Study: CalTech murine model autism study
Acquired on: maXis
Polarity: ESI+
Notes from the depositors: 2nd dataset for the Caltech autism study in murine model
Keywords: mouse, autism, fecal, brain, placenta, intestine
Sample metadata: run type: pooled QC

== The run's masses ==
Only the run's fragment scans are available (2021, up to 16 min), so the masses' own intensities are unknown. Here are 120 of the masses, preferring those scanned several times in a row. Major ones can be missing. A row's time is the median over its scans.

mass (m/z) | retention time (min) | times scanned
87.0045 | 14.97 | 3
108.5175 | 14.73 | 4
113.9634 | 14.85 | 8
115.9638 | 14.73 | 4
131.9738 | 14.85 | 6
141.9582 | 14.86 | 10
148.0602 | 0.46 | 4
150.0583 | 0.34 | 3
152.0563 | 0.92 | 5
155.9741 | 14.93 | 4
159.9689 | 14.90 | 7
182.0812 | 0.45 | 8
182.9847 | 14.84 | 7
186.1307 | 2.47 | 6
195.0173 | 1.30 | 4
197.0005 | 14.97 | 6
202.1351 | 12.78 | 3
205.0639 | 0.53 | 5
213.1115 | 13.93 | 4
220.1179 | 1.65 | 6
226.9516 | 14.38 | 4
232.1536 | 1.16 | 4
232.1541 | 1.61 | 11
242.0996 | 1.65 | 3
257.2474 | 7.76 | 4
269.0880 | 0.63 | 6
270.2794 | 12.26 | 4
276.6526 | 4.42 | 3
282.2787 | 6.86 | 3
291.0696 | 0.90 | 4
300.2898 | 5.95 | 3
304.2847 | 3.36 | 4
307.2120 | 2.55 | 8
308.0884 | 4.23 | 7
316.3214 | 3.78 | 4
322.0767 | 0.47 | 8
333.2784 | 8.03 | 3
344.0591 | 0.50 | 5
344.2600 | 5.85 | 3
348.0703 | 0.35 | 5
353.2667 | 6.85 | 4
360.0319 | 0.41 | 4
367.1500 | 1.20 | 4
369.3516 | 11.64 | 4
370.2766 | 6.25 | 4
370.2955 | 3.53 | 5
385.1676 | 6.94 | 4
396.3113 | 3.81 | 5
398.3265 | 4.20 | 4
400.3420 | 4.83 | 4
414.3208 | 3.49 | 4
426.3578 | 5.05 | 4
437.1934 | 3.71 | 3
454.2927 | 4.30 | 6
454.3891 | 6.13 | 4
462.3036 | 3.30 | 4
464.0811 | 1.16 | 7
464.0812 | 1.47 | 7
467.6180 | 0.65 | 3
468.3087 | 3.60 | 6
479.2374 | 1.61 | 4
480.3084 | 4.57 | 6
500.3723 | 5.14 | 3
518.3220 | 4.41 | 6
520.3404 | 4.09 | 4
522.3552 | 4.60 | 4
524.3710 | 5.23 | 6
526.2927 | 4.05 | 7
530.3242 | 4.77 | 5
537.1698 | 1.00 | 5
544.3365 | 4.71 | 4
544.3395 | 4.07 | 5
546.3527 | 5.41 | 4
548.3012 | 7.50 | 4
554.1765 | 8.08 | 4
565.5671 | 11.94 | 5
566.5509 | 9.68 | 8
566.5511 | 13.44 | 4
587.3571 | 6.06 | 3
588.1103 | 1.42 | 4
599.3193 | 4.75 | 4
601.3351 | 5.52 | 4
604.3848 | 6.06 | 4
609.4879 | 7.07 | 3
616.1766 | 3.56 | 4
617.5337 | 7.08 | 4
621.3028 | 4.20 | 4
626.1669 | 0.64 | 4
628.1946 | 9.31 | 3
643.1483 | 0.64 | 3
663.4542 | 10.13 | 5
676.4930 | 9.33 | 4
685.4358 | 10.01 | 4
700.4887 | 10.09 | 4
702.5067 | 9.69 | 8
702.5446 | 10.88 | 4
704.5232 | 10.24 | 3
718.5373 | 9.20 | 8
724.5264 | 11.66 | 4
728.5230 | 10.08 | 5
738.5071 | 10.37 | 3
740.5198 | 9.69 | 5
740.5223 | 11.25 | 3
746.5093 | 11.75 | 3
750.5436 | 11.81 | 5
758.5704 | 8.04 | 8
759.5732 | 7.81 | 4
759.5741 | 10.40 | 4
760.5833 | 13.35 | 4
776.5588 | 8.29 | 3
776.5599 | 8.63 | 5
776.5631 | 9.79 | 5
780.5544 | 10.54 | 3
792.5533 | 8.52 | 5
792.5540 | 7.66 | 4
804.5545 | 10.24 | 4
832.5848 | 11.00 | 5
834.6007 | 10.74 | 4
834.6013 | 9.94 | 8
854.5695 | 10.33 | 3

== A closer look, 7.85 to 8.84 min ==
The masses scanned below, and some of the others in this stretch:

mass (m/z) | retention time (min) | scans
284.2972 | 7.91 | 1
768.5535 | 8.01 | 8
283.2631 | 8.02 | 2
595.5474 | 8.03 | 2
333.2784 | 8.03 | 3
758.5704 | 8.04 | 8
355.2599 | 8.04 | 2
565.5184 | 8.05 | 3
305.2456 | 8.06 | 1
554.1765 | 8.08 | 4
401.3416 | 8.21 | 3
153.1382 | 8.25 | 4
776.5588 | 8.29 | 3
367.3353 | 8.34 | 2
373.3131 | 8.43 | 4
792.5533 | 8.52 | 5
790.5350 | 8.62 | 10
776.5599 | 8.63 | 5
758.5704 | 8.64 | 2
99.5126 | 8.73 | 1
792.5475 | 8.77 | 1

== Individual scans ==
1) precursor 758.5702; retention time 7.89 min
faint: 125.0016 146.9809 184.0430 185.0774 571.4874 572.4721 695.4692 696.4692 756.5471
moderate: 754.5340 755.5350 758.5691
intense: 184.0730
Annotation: Likely formula C42H80NO8P ([M+H]+, ion C42H81NO8P+). Confidence 0.89. Class: Glycerophospholipids. A better scan would help confirm this.
Peak formulas, by exact mass:
758.5691 = precursor
184.0730 = C5H15NO4P+

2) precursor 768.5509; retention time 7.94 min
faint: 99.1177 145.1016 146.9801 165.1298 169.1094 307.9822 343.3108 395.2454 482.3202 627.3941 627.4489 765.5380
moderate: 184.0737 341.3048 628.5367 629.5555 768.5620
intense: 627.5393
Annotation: Best ion formula, uncertain: C43H79NO8P+.

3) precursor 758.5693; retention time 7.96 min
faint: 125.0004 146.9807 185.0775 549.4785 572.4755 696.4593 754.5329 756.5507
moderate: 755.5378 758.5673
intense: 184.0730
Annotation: Likely formula C42H80NO8P ([M+H]+, ion C42H81NO8P+). Confidence 0.89. Class: Glycerophospholipids. A better scan would help confirm this.
Peak formulas, by exact mass:
758.5673 = precursor
184.0730 = C5H15NO4P+

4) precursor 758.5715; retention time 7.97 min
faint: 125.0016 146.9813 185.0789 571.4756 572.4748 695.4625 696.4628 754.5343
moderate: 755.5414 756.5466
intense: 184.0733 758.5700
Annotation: Likely formula C42H80NO8P ([M+H]+, ion C42H81NO8P+). Confidence 0.94. Class: Glycerophospholipids.
Peak formulas, by exact mass:
758.5700 = precursor
184.0733 = C5H15NO4P+

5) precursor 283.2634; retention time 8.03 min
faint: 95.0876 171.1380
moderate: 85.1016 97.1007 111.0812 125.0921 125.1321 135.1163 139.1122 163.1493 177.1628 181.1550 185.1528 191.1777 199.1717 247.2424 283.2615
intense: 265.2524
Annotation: The ion is C18H35O2+. Possibly formed in the source. Confidence 1.00.
Peak formulas, by exact mass:
283.2615 = precursor
265.2524 = C18H33O+ loss of H2O
247.2424 = C18H31+ loss of 2 H2O
185.1528 = C11H21O2+ loss of C7H14
171.1380 = C10H19O2+
139.1122 = C9H15O+
135.1163 = C10H15+
125.1321 = C9H17+
111.0812 = C7H11O+
97.1007 = C7H13+
85.1016 = C6H13+

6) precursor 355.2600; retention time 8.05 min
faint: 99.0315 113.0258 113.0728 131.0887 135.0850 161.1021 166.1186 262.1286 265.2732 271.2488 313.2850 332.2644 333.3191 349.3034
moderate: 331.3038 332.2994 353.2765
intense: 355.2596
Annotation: The ion is C22H36NaO2+. This ion alone may not settle the call.

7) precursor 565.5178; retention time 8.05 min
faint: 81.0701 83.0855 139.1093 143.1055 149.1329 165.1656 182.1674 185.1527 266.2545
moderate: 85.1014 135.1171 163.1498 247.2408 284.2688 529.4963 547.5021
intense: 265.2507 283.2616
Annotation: The ion is C36H69O4+. Confidence 1.00.
Peak formulas, by exact mass:
529.4963 = C36H65O2+ loss of 2 H2O
283.2616 = C18H35O2+
247.2408 = C18H31+
185.1527 = C11H21O2+
149.1329 = C11H17+
143.1055 = C8H15O2+
135.1171 = C10H15+
85.1014 = C6H13+
83.0855 = C6H11+
81.0701 = C6H9+

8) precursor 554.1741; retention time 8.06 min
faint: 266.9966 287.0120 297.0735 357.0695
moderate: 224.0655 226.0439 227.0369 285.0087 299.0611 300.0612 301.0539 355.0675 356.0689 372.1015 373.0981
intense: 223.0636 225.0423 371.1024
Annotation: Reads as siloxane background ion. Confidence 0.95.

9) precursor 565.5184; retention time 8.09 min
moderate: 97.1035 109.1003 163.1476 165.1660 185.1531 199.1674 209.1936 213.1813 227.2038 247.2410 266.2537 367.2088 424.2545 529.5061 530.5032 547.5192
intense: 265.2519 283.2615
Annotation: The ion is C36H69O4+. Confidence 0.99. Class: Fatty Acyls.
Peak formulas, by exact mass:
530.5032 = C36H66O2+•
283.2615 = C18H35O2+
265.2519 = C18H33O+
247.2410 = C18H31+
185.1531 = C11H21O2+
163.1476 = C12H19+
109.1003 = C8H13+

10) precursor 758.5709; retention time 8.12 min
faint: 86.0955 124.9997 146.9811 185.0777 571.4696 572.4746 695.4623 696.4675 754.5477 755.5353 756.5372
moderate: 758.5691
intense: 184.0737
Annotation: Likely formula C42H80NO8P ([M+H]+, ion C42H81NO8P+). Confidence 0.94. Class: Glycerophospholipids.
Peak formulas, by exact mass:
758.5691 = precursor
184.0737 = C5H15NO4P+

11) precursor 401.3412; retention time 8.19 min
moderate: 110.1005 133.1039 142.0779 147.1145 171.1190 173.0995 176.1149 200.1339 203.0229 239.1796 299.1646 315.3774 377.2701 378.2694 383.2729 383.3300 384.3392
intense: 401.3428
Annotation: The ion is C27H45O2+. Much of the strong signal is not assigned to this ion.

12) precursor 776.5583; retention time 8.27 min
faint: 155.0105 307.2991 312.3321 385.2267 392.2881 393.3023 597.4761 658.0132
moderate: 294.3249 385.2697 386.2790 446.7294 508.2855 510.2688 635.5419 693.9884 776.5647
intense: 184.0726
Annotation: Best ion formula, uncertain: C45H79NO7P+. Confidence 0.78. Class: Glycerophospholipids.
Peak formulas, by exact mass:
776.5647 = precursor
635.5419 = C39H74NO3P+•
385.2697 = C18H42O6P+
307.2991 = C21H39O+
184.0726 = C5H15NO4P+
155.0105 = C3H8O5P+

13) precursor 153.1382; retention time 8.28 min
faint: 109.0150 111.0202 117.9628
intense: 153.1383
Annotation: Best ion formula, uncertain: C9H17N2+. A better scan would help confirm this.

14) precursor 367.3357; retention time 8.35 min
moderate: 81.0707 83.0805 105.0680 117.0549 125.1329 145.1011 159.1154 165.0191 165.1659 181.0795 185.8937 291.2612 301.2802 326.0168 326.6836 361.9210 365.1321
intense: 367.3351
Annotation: Best ion formula, uncertain: C27H43+. Much of the strong signal is not assigned to this ion.

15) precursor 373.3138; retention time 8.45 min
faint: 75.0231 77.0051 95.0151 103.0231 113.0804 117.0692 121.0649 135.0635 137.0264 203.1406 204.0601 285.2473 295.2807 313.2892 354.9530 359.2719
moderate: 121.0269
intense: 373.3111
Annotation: By mass alone: 121.0649 C8H9O+, 117.0692 C9H9+.

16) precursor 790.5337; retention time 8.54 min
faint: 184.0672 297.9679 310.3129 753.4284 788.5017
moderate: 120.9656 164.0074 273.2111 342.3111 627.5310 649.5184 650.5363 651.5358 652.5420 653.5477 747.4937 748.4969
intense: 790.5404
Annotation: Unassigned.

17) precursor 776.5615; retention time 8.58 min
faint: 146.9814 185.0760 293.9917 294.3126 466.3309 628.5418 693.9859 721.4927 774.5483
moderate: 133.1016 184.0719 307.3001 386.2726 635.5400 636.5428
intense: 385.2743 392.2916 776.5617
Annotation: The ion is C45H79NO7P+. Confidence 1.00. Class: Glycerophospholipids.
Peak formulas, by exact mass:
776.5617 = precursor
635.5400 = C43H71O3+
466.3309 = C30H44NO3+
392.2916 = C20H43NO4P+
385.2743 = C25H37O3+
307.3001 = C21H39O+
133.1016 = C10H13+

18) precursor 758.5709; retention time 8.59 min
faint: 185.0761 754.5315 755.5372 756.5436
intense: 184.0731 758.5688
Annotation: [M+H]+ of PC 34:2, C42H80NO8P (rule-based lipid annotation). Only the total of carbons and double bonds is known.
Peak formulas, by exact mass:
758.5688 = precursor
184.0731 = C5H15NO4P+

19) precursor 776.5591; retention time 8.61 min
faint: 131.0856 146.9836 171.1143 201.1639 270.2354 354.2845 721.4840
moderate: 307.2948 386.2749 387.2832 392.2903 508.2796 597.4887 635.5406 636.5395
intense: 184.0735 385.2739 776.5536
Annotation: The ion is C45H79NO7P+. Confidence 1.00. Class: Glycerophospholipids.
Peak formulas, by exact mass:
776.5536 = precursor
635.5406 = C43H71O3+
597.4887 = C39H65O4+
508.2796 = C27H43NO6P+
392.2903 = C20H43NO4P+
385.2739 = C25H37O3+
201.1639 = C15H21+
184.0735 = C5H15NO4P+
146.9836 = C4H4O4P+
131.0856 = C10H11+

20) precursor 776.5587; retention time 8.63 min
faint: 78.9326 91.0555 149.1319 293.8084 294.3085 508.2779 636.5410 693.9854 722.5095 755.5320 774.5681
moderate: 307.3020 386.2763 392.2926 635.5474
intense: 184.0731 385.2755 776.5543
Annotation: The ion is C45H79NO7P+. Confidence 1.00. Class: Glycerophospholipids.
Peak formulas, by exact mass:
776.5543 = precursor
722.5095 = C41H73NO7P+ loss of C4H6
385.2755 = C28H35N+•
184.0731 = C5H15NO4P+
149.1319 = C11H17+

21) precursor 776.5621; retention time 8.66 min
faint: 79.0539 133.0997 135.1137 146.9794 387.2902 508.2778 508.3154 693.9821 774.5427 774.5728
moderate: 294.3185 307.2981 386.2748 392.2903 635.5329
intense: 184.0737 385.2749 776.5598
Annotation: The ion is C45H79NO7P+. Confidence 1.00. Class: Glycerophospholipids.
Peak formulas, by exact mass:
776.5598 = precursor
392.2903 = C20H43NO4P+
387.2902 = C25H39O3+
307.2981 = C21H39O+
184.0737 = C5H15NO4P+
79.0539 = C6H7+

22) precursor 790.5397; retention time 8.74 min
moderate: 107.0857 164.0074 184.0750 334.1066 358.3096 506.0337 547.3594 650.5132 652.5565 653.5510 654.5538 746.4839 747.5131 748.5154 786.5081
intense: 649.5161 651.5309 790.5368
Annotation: Best ion formula, uncertain: C45H77NO8P+. Confidence 0.56. Class: Glycerophospholipids.
Peak formulas, by exact mass:
790.5368 = precursor
746.4839 = C43H71O8P+•
653.5510 = C43H73O4+
651.5309 = C43H71O4+
358.3096 = C24H40NO+
334.1066 = C20H16NO4+
184.0750 = C12H10NO+
107.0857 = C8H11+

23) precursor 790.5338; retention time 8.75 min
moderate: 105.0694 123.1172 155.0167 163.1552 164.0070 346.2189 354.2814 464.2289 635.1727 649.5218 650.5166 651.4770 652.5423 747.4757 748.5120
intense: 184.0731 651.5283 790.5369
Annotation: Best ion formula, uncertain: C43H78NNaO8P+. Confidence 0.74. Class: Glycerophospholipids.
Peak formulas, by exact mass:
790.5369 = precursor
164.0070 = C6H5NaO4+•
123.1172 = C9H15+
105.0694 = C8H9+

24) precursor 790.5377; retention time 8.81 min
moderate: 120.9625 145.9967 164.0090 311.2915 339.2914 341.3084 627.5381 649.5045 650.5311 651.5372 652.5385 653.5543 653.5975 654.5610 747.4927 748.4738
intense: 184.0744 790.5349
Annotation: Best ion formula, uncertain: C43H78NNaO8P+. A better scan would help confirm this.

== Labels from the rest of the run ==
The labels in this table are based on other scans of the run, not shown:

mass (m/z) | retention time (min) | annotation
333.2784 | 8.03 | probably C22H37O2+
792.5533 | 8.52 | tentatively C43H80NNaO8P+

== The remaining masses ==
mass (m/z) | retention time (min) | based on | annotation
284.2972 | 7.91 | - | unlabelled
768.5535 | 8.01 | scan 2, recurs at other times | tentatively C43H79NO8P+ (perhaps background, or a peak's tail)
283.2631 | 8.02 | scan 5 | C18H35O2+
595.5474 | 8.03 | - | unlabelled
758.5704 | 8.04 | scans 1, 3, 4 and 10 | probably C42H80NO8P [M+H]+
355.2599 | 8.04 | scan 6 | probably C22H36NaO2+
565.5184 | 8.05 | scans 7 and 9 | C36H69O4+
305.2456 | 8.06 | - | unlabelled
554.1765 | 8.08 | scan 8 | probably a siloxane background ion
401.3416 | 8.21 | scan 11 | probably C27H45O2+ (the spectrum may be mixed)
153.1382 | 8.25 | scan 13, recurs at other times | tentatively C9H17N2+ (perhaps background, or a peak's tail)
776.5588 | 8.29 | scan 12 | tentatively C45H79NO7P+
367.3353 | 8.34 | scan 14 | tentatively C27H43+ (the spectrum may be mixed)
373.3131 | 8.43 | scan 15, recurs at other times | unlabelled (perhaps background, or a peak's tail)
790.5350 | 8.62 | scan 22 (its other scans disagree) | tentatively C45H77NO8P+
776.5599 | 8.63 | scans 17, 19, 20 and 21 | C45H79NO7P+
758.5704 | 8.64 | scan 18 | PC 34:2, C42H80NO8P [M+H]+
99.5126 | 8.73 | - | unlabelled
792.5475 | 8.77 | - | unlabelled